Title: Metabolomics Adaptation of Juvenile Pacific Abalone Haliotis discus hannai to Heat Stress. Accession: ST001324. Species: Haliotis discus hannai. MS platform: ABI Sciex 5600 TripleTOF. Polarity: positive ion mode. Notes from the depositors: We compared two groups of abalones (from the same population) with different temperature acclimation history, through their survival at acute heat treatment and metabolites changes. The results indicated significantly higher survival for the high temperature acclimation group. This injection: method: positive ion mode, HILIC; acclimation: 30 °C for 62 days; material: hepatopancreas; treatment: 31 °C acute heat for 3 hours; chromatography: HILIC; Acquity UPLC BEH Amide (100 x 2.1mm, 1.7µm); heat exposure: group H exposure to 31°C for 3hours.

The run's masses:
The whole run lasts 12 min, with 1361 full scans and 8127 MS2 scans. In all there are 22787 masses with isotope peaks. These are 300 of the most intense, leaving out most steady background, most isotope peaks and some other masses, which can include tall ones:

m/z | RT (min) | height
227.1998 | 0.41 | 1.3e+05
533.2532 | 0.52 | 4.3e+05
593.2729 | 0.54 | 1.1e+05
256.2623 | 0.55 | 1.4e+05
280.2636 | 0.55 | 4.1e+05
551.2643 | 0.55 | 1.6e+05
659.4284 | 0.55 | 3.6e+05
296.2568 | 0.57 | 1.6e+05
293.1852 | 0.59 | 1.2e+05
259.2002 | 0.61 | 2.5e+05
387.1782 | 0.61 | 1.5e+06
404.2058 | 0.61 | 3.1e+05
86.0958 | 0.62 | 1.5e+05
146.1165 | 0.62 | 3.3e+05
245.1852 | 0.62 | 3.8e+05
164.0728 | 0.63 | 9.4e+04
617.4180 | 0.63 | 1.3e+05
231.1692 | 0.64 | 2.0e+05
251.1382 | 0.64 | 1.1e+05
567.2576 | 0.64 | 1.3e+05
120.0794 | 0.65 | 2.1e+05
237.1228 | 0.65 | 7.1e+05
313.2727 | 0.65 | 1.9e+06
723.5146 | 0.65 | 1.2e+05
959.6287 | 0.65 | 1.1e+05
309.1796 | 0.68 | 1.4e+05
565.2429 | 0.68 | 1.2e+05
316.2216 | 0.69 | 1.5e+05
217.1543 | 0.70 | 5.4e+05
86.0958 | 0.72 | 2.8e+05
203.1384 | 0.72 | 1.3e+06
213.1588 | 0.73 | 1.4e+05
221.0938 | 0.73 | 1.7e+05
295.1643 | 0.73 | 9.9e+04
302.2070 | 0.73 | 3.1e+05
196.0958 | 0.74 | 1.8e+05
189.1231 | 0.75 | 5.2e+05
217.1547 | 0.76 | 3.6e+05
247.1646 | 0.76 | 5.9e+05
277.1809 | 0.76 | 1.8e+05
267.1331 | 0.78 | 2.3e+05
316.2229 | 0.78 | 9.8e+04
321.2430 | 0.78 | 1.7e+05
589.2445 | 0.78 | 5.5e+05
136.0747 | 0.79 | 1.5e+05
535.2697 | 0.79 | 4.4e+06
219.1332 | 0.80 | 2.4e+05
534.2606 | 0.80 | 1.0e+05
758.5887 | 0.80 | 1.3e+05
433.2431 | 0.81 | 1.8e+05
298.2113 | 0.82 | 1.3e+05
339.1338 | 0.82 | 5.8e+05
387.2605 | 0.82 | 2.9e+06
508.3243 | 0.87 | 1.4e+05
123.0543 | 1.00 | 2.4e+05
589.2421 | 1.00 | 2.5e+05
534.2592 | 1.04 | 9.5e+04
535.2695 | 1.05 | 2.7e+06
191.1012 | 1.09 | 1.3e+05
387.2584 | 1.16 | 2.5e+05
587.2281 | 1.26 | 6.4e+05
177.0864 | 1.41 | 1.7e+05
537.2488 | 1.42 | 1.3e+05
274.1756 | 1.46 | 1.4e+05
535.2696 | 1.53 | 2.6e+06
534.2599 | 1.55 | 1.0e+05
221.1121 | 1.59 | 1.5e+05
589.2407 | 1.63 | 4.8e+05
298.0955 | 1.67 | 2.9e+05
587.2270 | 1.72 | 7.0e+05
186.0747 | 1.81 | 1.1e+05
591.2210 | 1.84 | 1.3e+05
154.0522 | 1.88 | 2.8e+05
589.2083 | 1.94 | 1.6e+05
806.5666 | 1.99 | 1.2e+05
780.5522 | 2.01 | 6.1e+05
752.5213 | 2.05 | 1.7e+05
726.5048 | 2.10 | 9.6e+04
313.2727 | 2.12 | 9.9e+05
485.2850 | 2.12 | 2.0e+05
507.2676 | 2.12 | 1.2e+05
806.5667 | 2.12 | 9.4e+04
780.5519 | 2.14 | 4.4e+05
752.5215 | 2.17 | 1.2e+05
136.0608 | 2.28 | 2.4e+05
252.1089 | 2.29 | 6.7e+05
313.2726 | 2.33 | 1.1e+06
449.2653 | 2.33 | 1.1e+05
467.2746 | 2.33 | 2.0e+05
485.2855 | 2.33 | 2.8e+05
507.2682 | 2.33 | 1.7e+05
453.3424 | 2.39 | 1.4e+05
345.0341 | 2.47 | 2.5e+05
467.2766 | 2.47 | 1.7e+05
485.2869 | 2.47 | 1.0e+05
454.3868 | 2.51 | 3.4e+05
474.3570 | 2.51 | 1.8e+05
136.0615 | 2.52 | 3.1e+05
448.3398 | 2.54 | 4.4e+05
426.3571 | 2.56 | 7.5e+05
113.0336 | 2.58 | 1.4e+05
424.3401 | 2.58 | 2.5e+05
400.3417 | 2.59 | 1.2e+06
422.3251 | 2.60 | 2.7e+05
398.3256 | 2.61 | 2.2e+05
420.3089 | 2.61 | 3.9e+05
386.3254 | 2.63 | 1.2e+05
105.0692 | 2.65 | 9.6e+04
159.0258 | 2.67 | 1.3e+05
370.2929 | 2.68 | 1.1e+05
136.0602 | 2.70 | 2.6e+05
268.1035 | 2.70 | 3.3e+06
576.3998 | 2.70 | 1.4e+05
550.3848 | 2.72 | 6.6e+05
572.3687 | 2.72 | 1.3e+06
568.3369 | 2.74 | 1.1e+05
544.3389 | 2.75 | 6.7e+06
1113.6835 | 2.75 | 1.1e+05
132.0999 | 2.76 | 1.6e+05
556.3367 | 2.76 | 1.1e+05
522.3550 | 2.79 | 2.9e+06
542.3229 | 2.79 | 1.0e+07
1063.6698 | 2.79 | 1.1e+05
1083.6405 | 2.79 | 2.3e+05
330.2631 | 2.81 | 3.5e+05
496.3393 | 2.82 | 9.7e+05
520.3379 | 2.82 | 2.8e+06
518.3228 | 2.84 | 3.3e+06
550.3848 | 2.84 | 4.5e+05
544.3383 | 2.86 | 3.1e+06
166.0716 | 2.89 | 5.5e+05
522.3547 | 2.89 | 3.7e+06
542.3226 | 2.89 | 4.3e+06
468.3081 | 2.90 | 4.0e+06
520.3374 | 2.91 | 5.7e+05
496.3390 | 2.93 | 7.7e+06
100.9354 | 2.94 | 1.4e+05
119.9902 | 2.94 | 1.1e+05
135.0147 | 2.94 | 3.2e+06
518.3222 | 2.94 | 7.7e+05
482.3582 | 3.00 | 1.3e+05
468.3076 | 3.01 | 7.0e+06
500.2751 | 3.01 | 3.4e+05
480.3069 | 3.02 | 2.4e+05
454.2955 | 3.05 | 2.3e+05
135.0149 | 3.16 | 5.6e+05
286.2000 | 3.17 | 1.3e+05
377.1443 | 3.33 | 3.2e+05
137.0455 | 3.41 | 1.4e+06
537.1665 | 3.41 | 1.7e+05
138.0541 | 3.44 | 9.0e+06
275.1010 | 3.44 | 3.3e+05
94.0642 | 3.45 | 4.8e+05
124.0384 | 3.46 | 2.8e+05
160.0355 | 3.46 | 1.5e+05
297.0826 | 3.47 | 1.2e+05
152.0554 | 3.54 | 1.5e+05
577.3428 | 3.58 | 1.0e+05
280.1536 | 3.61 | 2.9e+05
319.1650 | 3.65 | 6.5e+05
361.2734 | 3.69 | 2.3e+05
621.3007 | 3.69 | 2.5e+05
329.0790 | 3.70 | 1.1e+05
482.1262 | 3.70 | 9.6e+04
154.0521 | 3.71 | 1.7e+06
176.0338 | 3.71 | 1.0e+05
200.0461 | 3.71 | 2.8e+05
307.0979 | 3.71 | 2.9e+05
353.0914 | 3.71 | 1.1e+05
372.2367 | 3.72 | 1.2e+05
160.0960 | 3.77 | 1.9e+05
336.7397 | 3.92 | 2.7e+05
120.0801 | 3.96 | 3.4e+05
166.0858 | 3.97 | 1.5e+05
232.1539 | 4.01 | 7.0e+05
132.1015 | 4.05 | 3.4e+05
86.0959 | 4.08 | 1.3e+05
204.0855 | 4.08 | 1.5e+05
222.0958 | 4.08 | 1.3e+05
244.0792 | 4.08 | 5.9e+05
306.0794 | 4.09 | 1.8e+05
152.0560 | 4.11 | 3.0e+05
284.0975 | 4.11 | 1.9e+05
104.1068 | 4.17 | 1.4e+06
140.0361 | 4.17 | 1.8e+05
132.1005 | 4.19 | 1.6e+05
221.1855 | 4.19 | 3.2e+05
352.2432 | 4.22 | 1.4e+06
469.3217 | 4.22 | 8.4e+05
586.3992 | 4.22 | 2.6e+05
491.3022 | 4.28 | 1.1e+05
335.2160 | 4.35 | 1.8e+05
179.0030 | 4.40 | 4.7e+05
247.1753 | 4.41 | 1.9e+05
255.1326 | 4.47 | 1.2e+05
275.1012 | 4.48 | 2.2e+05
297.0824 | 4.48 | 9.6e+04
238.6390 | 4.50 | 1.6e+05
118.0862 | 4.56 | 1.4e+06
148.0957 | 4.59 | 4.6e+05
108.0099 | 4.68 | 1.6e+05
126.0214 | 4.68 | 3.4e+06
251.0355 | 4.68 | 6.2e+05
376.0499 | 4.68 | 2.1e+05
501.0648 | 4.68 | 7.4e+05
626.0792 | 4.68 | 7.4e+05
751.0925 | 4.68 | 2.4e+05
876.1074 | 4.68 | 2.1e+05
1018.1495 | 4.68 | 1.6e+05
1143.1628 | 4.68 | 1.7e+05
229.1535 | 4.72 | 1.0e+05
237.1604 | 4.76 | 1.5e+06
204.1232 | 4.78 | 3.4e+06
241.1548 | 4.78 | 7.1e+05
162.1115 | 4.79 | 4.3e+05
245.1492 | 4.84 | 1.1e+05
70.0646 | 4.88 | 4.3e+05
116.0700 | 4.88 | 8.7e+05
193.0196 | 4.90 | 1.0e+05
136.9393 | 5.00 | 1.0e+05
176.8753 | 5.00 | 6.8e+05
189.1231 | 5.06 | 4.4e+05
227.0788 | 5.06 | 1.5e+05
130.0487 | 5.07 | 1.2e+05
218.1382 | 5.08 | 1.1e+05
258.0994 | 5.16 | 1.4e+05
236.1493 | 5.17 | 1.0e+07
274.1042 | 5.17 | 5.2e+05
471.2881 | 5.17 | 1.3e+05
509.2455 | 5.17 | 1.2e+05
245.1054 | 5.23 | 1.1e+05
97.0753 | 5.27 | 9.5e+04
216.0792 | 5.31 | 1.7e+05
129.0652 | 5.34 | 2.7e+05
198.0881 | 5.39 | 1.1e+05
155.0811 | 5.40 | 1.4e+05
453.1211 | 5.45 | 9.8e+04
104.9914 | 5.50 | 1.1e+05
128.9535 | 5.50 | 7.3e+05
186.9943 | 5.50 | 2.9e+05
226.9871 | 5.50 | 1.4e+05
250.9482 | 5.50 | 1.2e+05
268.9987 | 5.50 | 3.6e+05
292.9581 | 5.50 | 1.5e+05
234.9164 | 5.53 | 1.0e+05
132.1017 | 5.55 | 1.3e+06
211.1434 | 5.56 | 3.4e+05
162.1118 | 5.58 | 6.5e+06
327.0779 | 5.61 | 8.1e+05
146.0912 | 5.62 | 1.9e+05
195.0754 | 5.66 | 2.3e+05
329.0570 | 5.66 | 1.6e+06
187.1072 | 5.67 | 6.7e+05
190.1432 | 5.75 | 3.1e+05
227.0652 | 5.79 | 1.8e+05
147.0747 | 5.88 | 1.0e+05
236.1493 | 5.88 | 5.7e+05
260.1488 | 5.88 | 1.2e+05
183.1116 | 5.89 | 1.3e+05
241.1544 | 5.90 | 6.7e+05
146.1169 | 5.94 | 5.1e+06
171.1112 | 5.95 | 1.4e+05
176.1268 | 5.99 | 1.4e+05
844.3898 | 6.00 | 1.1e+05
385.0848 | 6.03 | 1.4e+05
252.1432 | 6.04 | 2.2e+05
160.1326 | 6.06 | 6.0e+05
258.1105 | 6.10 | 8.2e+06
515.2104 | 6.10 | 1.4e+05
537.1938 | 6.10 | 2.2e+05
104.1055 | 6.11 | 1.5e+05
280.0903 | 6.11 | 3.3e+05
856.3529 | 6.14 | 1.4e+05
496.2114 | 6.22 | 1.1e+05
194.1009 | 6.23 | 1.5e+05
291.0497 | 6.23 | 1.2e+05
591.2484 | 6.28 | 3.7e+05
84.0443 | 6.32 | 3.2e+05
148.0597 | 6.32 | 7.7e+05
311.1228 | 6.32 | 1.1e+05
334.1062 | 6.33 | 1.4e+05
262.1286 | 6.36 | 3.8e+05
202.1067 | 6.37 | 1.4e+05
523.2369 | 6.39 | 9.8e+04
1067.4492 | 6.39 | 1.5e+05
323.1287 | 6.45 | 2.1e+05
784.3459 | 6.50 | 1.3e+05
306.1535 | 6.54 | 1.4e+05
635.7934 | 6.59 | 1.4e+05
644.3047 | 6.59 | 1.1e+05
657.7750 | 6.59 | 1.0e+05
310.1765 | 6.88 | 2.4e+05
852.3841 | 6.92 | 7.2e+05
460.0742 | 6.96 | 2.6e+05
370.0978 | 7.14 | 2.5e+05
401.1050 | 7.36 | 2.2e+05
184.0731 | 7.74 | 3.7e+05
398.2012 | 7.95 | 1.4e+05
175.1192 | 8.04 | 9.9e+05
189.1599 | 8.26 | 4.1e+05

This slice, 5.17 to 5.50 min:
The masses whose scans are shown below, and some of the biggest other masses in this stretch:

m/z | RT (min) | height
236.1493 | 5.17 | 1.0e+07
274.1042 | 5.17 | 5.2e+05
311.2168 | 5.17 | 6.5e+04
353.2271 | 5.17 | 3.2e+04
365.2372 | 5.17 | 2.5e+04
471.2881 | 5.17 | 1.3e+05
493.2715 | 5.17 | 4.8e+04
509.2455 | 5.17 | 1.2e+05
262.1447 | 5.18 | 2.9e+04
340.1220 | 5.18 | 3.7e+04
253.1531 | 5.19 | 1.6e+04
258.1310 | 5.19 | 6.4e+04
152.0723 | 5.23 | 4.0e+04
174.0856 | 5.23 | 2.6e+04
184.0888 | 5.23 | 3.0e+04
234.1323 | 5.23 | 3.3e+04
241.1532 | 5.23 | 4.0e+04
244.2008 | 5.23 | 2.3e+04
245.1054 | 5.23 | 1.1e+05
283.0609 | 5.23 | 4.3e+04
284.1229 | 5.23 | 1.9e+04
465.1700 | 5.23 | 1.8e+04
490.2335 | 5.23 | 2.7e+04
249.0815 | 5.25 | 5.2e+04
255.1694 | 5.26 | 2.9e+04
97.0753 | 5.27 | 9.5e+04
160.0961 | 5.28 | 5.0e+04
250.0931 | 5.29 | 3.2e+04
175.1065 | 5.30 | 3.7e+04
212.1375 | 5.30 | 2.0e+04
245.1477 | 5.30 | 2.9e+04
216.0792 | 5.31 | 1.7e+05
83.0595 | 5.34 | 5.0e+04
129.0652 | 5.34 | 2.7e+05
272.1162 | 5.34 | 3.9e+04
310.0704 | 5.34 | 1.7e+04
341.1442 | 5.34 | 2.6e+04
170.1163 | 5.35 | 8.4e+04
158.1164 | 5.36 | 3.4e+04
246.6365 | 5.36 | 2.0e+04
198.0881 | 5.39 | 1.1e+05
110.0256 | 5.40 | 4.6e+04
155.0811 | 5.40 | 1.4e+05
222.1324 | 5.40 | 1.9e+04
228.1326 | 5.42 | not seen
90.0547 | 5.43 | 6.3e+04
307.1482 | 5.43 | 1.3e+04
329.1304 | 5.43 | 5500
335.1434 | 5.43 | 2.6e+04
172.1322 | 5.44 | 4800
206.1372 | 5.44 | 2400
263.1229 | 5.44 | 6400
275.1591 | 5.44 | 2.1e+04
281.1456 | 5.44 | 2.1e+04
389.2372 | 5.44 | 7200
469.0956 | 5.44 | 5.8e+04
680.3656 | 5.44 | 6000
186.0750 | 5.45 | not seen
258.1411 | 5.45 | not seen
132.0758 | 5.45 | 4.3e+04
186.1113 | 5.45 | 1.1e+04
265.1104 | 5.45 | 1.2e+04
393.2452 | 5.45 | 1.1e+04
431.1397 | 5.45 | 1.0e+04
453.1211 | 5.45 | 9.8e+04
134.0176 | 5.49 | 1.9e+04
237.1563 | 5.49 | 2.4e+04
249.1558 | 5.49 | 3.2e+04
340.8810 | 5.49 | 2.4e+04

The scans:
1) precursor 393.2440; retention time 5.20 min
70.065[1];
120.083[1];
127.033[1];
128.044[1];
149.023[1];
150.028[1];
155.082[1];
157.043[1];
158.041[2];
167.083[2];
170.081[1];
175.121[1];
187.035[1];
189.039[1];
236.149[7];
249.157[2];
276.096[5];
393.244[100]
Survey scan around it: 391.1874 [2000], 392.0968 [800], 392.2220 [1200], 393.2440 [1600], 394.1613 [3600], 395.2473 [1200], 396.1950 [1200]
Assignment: Low-mass fragments fit 120.083 C8H10N+, 70.065 C4H8N+. Formula: undetermined. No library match.

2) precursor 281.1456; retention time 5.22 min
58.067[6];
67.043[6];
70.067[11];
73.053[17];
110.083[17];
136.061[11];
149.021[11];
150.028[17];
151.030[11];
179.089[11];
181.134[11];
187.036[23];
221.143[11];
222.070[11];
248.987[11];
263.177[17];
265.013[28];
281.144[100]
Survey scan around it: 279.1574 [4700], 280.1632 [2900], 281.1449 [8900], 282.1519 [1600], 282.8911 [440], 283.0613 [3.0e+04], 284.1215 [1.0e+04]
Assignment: Low-mass fragments fit 70.067 C4H8N+, 58.067 C3H8N+. Formula: undetermined. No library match.

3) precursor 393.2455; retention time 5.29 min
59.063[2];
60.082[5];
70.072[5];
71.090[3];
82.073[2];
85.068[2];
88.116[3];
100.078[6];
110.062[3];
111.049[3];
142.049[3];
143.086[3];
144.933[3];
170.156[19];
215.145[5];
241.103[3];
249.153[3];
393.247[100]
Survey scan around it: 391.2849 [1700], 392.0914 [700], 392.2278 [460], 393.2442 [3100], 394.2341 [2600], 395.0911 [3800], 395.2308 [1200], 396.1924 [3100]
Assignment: Low-mass fragments fit 60.082 C3H10N+. Formula: undetermined. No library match.

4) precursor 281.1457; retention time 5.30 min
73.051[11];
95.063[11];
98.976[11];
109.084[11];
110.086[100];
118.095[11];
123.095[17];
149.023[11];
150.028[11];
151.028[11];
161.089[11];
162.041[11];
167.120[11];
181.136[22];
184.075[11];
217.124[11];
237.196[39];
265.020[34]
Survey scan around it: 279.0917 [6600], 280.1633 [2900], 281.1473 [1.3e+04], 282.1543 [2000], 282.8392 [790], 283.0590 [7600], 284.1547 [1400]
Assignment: The ion is C12H22N2NaO4+. Another ion of the same compound would help confirm this.

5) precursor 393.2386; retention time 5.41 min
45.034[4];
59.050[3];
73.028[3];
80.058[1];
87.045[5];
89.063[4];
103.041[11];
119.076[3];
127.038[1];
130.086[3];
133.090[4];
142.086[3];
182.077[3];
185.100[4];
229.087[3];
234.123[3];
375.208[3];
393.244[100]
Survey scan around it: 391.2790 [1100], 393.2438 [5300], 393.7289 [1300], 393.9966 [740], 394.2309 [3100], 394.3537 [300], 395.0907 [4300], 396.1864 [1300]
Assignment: Low-mass fragments fit 87.045 C4H7O2+, 73.028 C3H5O2+, 59.050 C3H7O+, 45.034 C2H5O+. Formula: undetermined. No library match.

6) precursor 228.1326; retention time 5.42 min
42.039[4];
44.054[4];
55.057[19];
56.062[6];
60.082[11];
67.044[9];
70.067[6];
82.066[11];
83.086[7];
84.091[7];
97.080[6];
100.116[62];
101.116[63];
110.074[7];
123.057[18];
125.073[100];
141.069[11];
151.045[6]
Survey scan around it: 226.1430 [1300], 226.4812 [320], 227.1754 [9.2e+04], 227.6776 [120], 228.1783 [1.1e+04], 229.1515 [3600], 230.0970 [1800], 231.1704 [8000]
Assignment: Low-mass fragments fit 83.086 C6H11+, 70.067 C4H8N+, 60.082 C3H10N+. Formula: undetermined. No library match.

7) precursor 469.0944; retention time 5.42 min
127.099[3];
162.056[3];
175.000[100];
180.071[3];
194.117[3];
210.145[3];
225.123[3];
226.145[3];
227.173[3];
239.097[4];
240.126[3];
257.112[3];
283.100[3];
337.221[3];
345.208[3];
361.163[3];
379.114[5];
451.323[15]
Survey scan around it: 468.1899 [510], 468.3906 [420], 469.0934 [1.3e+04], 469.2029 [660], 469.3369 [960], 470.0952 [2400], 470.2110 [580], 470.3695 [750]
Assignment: Tentative composition C16H22KN4O10+. Another ion of the same compound would help confirm this.
Peak assignments:
  379.114 = C12H19N4O10+ (C4H3K lost)

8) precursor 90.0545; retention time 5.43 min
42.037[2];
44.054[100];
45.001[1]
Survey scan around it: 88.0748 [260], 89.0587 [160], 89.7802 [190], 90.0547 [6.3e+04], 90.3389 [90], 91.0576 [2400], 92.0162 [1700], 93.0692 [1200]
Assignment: Tentative composition C3H8NO2+. The call may need more than this one scan. Much of the strong signal is not assigned to this ion.

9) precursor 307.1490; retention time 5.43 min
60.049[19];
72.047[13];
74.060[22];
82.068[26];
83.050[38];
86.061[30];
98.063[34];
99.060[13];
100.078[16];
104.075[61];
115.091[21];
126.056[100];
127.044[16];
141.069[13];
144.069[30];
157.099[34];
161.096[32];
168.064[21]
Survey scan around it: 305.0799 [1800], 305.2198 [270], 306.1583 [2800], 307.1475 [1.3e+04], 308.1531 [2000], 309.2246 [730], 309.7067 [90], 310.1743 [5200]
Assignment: Low-mass fragments fit 86.061 C4H8NO+, 74.060 C3H8NO+. Formula: undetermined. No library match.

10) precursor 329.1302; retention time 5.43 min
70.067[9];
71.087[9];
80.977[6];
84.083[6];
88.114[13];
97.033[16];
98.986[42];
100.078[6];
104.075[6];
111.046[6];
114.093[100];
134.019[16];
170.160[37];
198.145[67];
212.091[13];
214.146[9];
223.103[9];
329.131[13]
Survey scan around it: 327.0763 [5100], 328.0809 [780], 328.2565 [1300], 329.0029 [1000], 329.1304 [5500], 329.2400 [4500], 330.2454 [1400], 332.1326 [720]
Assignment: Low-mass fragments fit 114.093 C6H12NO+, 84.083 C5H10N+, 71.087 C5H11+, 70.067 C4H8N+. Formula: undetermined. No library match. The spectrum may be mixed.

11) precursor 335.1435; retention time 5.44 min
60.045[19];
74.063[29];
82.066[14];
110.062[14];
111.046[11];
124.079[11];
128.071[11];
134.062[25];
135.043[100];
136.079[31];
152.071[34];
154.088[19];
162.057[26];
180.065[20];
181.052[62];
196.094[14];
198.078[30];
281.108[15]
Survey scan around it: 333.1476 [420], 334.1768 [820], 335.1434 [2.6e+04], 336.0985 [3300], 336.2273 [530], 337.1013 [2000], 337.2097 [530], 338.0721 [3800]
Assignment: Tentative composition C13H23N2O8+.
Peak assignments:
  198.078 = C9H12NO4+
  181.052 = C9H9O4+
  162.057 = C9H8NO2+
  154.088 = C8H12NO2+
  152.071 = C8H10NO2+
  134.062 = C8H8NO+
  128.071 = C6H10NO2+
  111.046 = C6H7O2+
  110.062 = C6H8NO+
  82.066 = C5H8N+
  60.045 = C2H6NO+
Candidates for C13H22N2O8 [M+H]+, with the chance of each:
  5,7-Di-N-acetyl-legionaminic acid, CC(=O)NC(C(C)O)C1OC(O)(C(=O)O)CC(O)C1NC(C)=O 43%
  something else 57%

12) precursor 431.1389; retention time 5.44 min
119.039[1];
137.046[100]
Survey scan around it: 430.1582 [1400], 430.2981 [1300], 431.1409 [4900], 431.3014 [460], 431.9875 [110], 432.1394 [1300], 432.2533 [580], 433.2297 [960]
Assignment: Appears at about the same time as scan 7, and together they fit one molecule, C16H22N4O10, as [M+K]+ there and [M+H]+ here. The ion is then C16H23N4O10+.
Candidates for C16H22N4O10 [M+H]+, with the chance of each:
  O=c1[nH]cnc2c1ncn2C1OC(CO)C(OC2OC(CO)C(O)C(O)C2O)C1O 8%
  O=c1[nH]cnc2c1ncn2C1OC(CO)C(O)C1OC1OC(CO)C(O)C(O)C1O 8%
  something else 84%

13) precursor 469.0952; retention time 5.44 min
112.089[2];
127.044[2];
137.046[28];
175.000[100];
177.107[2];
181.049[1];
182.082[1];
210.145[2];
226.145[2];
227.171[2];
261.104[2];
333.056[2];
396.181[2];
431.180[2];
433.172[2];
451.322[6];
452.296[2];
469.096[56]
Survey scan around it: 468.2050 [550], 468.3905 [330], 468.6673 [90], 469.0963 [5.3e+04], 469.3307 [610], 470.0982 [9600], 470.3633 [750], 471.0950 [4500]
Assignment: Tentative composition C16H22KN4O10+. Another ion of the same compound would help confirm this.

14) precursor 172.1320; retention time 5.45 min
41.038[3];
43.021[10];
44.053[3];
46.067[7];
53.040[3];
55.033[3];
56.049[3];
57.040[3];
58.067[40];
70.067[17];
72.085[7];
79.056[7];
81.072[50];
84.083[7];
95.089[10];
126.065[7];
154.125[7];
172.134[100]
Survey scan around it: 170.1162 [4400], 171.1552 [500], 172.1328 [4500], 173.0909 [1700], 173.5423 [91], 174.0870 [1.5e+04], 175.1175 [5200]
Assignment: The ion is C9H18NO2+.
Peak assignments:
  172.134 = C9H18NO2+ (precursor)
  154.125 = C9H16NO+ (H2O lost)
  84.083 = C5H10N+ (C4H8O2 lost)
  81.072 = C6H9+ (C3H9NO2 lost)
  79.056 = C6H7+
  70.067 = C4H8N+
  58.067 = C3H8N+
  56.049 = C3H6N+
  53.040 = C4H5+
  46.067 = C2H8N+
  41.038 = C3H5+

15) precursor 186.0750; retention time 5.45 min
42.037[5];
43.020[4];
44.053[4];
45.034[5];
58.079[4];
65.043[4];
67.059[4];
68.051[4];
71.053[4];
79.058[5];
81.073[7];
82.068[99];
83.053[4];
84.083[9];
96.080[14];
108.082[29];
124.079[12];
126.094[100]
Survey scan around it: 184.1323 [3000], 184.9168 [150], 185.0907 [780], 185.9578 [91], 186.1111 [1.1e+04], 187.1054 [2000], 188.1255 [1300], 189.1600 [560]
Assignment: Low-mass fragments fit 84.083 C5H10N+, 45.034 C2H5O+. Formula: undetermined. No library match.

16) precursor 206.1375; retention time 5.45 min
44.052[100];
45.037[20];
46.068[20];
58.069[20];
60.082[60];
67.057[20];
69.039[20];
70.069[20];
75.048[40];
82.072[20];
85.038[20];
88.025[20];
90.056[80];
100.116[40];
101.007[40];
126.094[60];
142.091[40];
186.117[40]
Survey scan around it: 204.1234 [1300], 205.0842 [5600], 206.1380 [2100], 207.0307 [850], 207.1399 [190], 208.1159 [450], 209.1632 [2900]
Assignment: Tentative composition C9H20NO4+. The call may need more than this one scan. Much of the strong signal is not assigned to this ion.

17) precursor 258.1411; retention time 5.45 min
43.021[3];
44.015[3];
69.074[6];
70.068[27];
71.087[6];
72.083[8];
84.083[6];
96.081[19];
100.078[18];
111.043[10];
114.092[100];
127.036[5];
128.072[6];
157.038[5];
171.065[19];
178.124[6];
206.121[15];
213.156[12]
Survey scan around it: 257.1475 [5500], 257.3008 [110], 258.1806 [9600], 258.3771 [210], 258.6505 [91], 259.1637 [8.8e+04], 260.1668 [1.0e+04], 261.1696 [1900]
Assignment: Low-mass fragments fit 84.083 C5H10N+, 72.083 C4H10N+, 71.087 C5H11+. Formula: undetermined. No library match.

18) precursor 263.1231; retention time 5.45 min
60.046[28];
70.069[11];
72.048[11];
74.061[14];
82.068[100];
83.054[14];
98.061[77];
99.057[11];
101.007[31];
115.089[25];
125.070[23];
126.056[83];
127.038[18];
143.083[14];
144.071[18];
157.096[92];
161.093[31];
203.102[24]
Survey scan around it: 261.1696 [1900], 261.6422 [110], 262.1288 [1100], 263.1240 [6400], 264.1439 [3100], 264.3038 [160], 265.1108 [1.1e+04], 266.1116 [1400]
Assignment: Precursor loses C8H13NO5 to 60.046. Low-mass fragments fit 99.057 C4H7N2O+, 74.061 C3H8NO+, 60.046 C2H6NO+. Formula: undetermined. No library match.

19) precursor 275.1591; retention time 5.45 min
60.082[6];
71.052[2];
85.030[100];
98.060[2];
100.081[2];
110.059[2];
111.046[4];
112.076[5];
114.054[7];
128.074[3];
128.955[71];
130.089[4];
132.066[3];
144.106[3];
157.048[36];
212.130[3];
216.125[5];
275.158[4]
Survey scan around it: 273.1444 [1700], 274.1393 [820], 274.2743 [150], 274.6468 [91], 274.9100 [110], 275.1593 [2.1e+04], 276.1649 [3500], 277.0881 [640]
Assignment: Low-mass fragments fit 60.082 C3H10N+. Formula: undetermined. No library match.

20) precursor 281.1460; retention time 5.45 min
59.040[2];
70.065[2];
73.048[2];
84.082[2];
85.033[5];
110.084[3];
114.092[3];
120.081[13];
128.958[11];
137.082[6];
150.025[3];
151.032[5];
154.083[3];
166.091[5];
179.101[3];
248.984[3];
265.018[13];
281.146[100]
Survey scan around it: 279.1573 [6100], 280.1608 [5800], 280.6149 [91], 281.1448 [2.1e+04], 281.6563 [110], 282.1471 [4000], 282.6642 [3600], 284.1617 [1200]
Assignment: Low-mass fragments fit 84.082 C5H10N+, 70.065 C4H8N+. Formula: undetermined. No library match.

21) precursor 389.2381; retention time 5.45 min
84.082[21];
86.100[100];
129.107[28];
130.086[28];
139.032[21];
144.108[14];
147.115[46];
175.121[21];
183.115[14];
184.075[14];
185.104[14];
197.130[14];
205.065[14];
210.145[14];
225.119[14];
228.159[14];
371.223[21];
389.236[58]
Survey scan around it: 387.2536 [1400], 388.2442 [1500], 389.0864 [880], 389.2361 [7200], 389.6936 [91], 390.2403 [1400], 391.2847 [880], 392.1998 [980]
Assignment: Low-mass fragments fit 84.082 C5H10N+. Formula: undetermined. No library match.

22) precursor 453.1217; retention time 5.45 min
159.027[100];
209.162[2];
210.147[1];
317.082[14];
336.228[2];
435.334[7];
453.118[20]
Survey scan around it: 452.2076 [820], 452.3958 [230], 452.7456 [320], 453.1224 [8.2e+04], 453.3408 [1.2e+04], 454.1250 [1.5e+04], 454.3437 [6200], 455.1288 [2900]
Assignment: Appears at about the same time as scan 7, and the two masses fit one molecule, C16H22N4O10, as [M+K]+ there and [M+Na]+ here. The ion is then C16H22N4NaO10+.
Peak assignments:
  317.082 = C15H13N2O6+

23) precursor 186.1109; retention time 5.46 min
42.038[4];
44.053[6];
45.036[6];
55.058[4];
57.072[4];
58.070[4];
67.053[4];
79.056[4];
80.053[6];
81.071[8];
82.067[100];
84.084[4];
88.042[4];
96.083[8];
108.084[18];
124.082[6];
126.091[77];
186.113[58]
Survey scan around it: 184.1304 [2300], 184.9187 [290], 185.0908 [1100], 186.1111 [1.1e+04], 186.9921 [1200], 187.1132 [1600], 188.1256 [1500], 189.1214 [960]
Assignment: Likely formula C9H15NO3 ([M+H]+, ion C9H16NO3+).
Peak assignments:
  186.113 = C9H16NO3+ (precursor)
  96.083 = C6H10N+ (C3H6O3 lost)
  82.067 = C5H8N+
  81.071 = C6H9+
  79.056 = C6H7+
Candidates for C9H15NO3 [M+H]+, with the chance of each:
  2-(1-acetylpiperidin-4-yl)acetic acid, CC(=O)N1CCC(CC(=O)O)CC1 13%
  something else 87%

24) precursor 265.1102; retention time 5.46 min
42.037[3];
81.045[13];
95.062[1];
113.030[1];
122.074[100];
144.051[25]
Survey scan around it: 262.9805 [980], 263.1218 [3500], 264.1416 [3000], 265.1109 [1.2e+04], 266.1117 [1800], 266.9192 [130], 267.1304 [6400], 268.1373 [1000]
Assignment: Tentative composition C12H17N4OS+.
Peak assignments:
  81.045 = C4H5N2+

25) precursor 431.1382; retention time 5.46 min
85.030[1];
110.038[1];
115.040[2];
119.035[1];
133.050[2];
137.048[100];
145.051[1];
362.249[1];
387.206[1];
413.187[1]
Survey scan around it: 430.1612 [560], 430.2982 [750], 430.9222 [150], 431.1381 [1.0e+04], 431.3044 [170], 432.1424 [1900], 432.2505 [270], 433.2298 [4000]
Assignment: Appears at about the same time as scan 7, and together they fit one molecule, C16H22N4O10, as [M+K]+ there and [M+H]+ here. The ion is then C16H23N4O10+.
Peak assignments:
  137.048 = C5H5N4O+
Candidates for C16H22N4O10 [M+H]+, with the chance of each:
  O=c1[nH]cnc2c1ncn2C1OC(CO)C(OC2OC(CO)C(O)C(O)C2O)C1O 8%
  O=c1[nH]cnc2c1ncn2C1OC(CO)C(O)C1OC1OC(CO)C(O)C(O)C1O 8%
  something else 84%

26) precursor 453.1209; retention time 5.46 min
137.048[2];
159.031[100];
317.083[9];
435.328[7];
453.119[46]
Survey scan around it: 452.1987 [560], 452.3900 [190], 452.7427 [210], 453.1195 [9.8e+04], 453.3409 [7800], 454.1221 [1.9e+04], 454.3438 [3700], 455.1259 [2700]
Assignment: Appears at about the same time as scan 7, and together they fit one molecule, C16H22N4O10, as [M+K]+ there and [M+Na]+ here. The ion is then C16H22N4NaO10+.
Peak assignments:
  317.083 = C15H13N2O6+

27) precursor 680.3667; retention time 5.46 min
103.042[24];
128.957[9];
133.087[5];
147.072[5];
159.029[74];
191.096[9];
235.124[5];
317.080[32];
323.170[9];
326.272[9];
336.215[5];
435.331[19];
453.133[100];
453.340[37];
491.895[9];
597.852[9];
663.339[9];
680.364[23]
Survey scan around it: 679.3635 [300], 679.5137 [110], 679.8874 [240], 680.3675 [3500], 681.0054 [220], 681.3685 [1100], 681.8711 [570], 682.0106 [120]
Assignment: Ranked ion formulas (unconfirmed): C41H50N3O6+ 0.09. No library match.

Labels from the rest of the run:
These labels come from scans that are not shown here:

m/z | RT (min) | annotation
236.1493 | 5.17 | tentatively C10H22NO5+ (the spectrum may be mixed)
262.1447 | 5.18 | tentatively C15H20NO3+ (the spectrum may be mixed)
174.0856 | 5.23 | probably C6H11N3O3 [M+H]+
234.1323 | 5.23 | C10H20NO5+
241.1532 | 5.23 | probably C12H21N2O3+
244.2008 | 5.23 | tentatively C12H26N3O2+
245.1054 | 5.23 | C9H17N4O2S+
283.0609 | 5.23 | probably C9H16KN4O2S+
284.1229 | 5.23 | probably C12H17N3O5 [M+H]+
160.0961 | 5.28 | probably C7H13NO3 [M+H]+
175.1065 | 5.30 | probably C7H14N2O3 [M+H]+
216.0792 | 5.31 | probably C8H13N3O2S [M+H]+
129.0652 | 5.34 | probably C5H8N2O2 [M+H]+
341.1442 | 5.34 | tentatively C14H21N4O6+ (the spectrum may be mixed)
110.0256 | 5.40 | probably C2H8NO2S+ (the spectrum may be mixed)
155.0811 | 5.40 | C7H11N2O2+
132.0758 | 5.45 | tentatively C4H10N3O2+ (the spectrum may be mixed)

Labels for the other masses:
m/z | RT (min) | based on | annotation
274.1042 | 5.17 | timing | probably [M+K]+ of the molecule that gives 236.1493 (tentatively C10H21NO5)
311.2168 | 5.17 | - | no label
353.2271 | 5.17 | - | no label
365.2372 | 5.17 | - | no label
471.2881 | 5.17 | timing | probably [2M+H]+ of the molecule that gives 236.1493 (tentatively C10H21NO5)
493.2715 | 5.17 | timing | probably [2M+Na]+ of the molecule that gives 236.1493 (tentatively C10H21NO5)
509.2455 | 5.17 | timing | probably [2M+K]+ of the molecule that gives 236.1493 (tentatively C10H21NO5)
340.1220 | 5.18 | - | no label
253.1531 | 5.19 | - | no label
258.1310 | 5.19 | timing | probably [M+Na]+ of the molecule that gives 236.1493 (tentatively C10H21NO5)
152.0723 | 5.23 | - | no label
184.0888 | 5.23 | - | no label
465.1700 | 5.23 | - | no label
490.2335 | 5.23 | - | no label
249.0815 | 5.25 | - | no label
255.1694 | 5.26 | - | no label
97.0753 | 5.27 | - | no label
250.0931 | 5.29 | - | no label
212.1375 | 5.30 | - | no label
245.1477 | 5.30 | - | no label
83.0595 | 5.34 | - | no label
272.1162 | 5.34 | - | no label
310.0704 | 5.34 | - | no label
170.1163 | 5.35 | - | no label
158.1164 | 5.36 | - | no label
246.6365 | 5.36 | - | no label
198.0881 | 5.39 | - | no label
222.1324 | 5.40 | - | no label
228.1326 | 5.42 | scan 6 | no label
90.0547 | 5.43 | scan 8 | tentatively C3H8NO2+ (the spectrum may be mixed)
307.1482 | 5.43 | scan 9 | no label
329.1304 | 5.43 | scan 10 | no label
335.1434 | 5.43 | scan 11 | tentatively C13H23N2O8+
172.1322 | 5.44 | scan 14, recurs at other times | C9H18NO2+ (perhaps background, or a peak's tail)
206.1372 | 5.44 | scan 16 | tentatively C9H20NO4+ (the spectrum may be mixed)
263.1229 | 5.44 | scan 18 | no label
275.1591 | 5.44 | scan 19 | no label
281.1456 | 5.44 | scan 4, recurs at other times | probably C12H22N2NaO4+ (perhaps background, or a peak's tail)
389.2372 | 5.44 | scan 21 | no label
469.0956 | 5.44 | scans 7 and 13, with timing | probably [M+K]+ of the molecule that gives 453.1211 (tentatively C16H22N4O10)
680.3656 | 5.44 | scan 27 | no label
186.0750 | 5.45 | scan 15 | no label
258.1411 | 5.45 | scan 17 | no label
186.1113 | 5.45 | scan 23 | probably C9H15NO3 [M+H]+
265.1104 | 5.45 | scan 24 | tentatively C12H17N4OS+
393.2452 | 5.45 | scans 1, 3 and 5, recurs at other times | no label (perhaps background, or a peak's tail)
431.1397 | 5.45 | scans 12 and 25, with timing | probably [M+H]+ of the molecule that gives 453.1211 (tentatively C16H22N4O10)
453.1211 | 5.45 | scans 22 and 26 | tentatively C16H22N4NaO10+, which with 431.1397 and 469.0956 fits [M+Na]+ of C16H22N4O10
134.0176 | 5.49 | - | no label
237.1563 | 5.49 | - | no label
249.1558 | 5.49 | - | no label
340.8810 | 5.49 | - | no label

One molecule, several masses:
- At 5.17 min, 6 masses probably come from one molecule, C10H21NO5: 236.1493 [M+H]+, 258.1310 [M+Na]+, 274.1042 [M+K]+, 471.2881 [2M+H]+, 493.2715 [2M+Na]+ and 509.2455 [2M+K]+.
- At 5.45 min, 3 masses probably come from one molecule, C16H22N4O10: 453.1211 [M+Na]+, 431.1397 [M+H]+ and 469.0956 [M+K]+.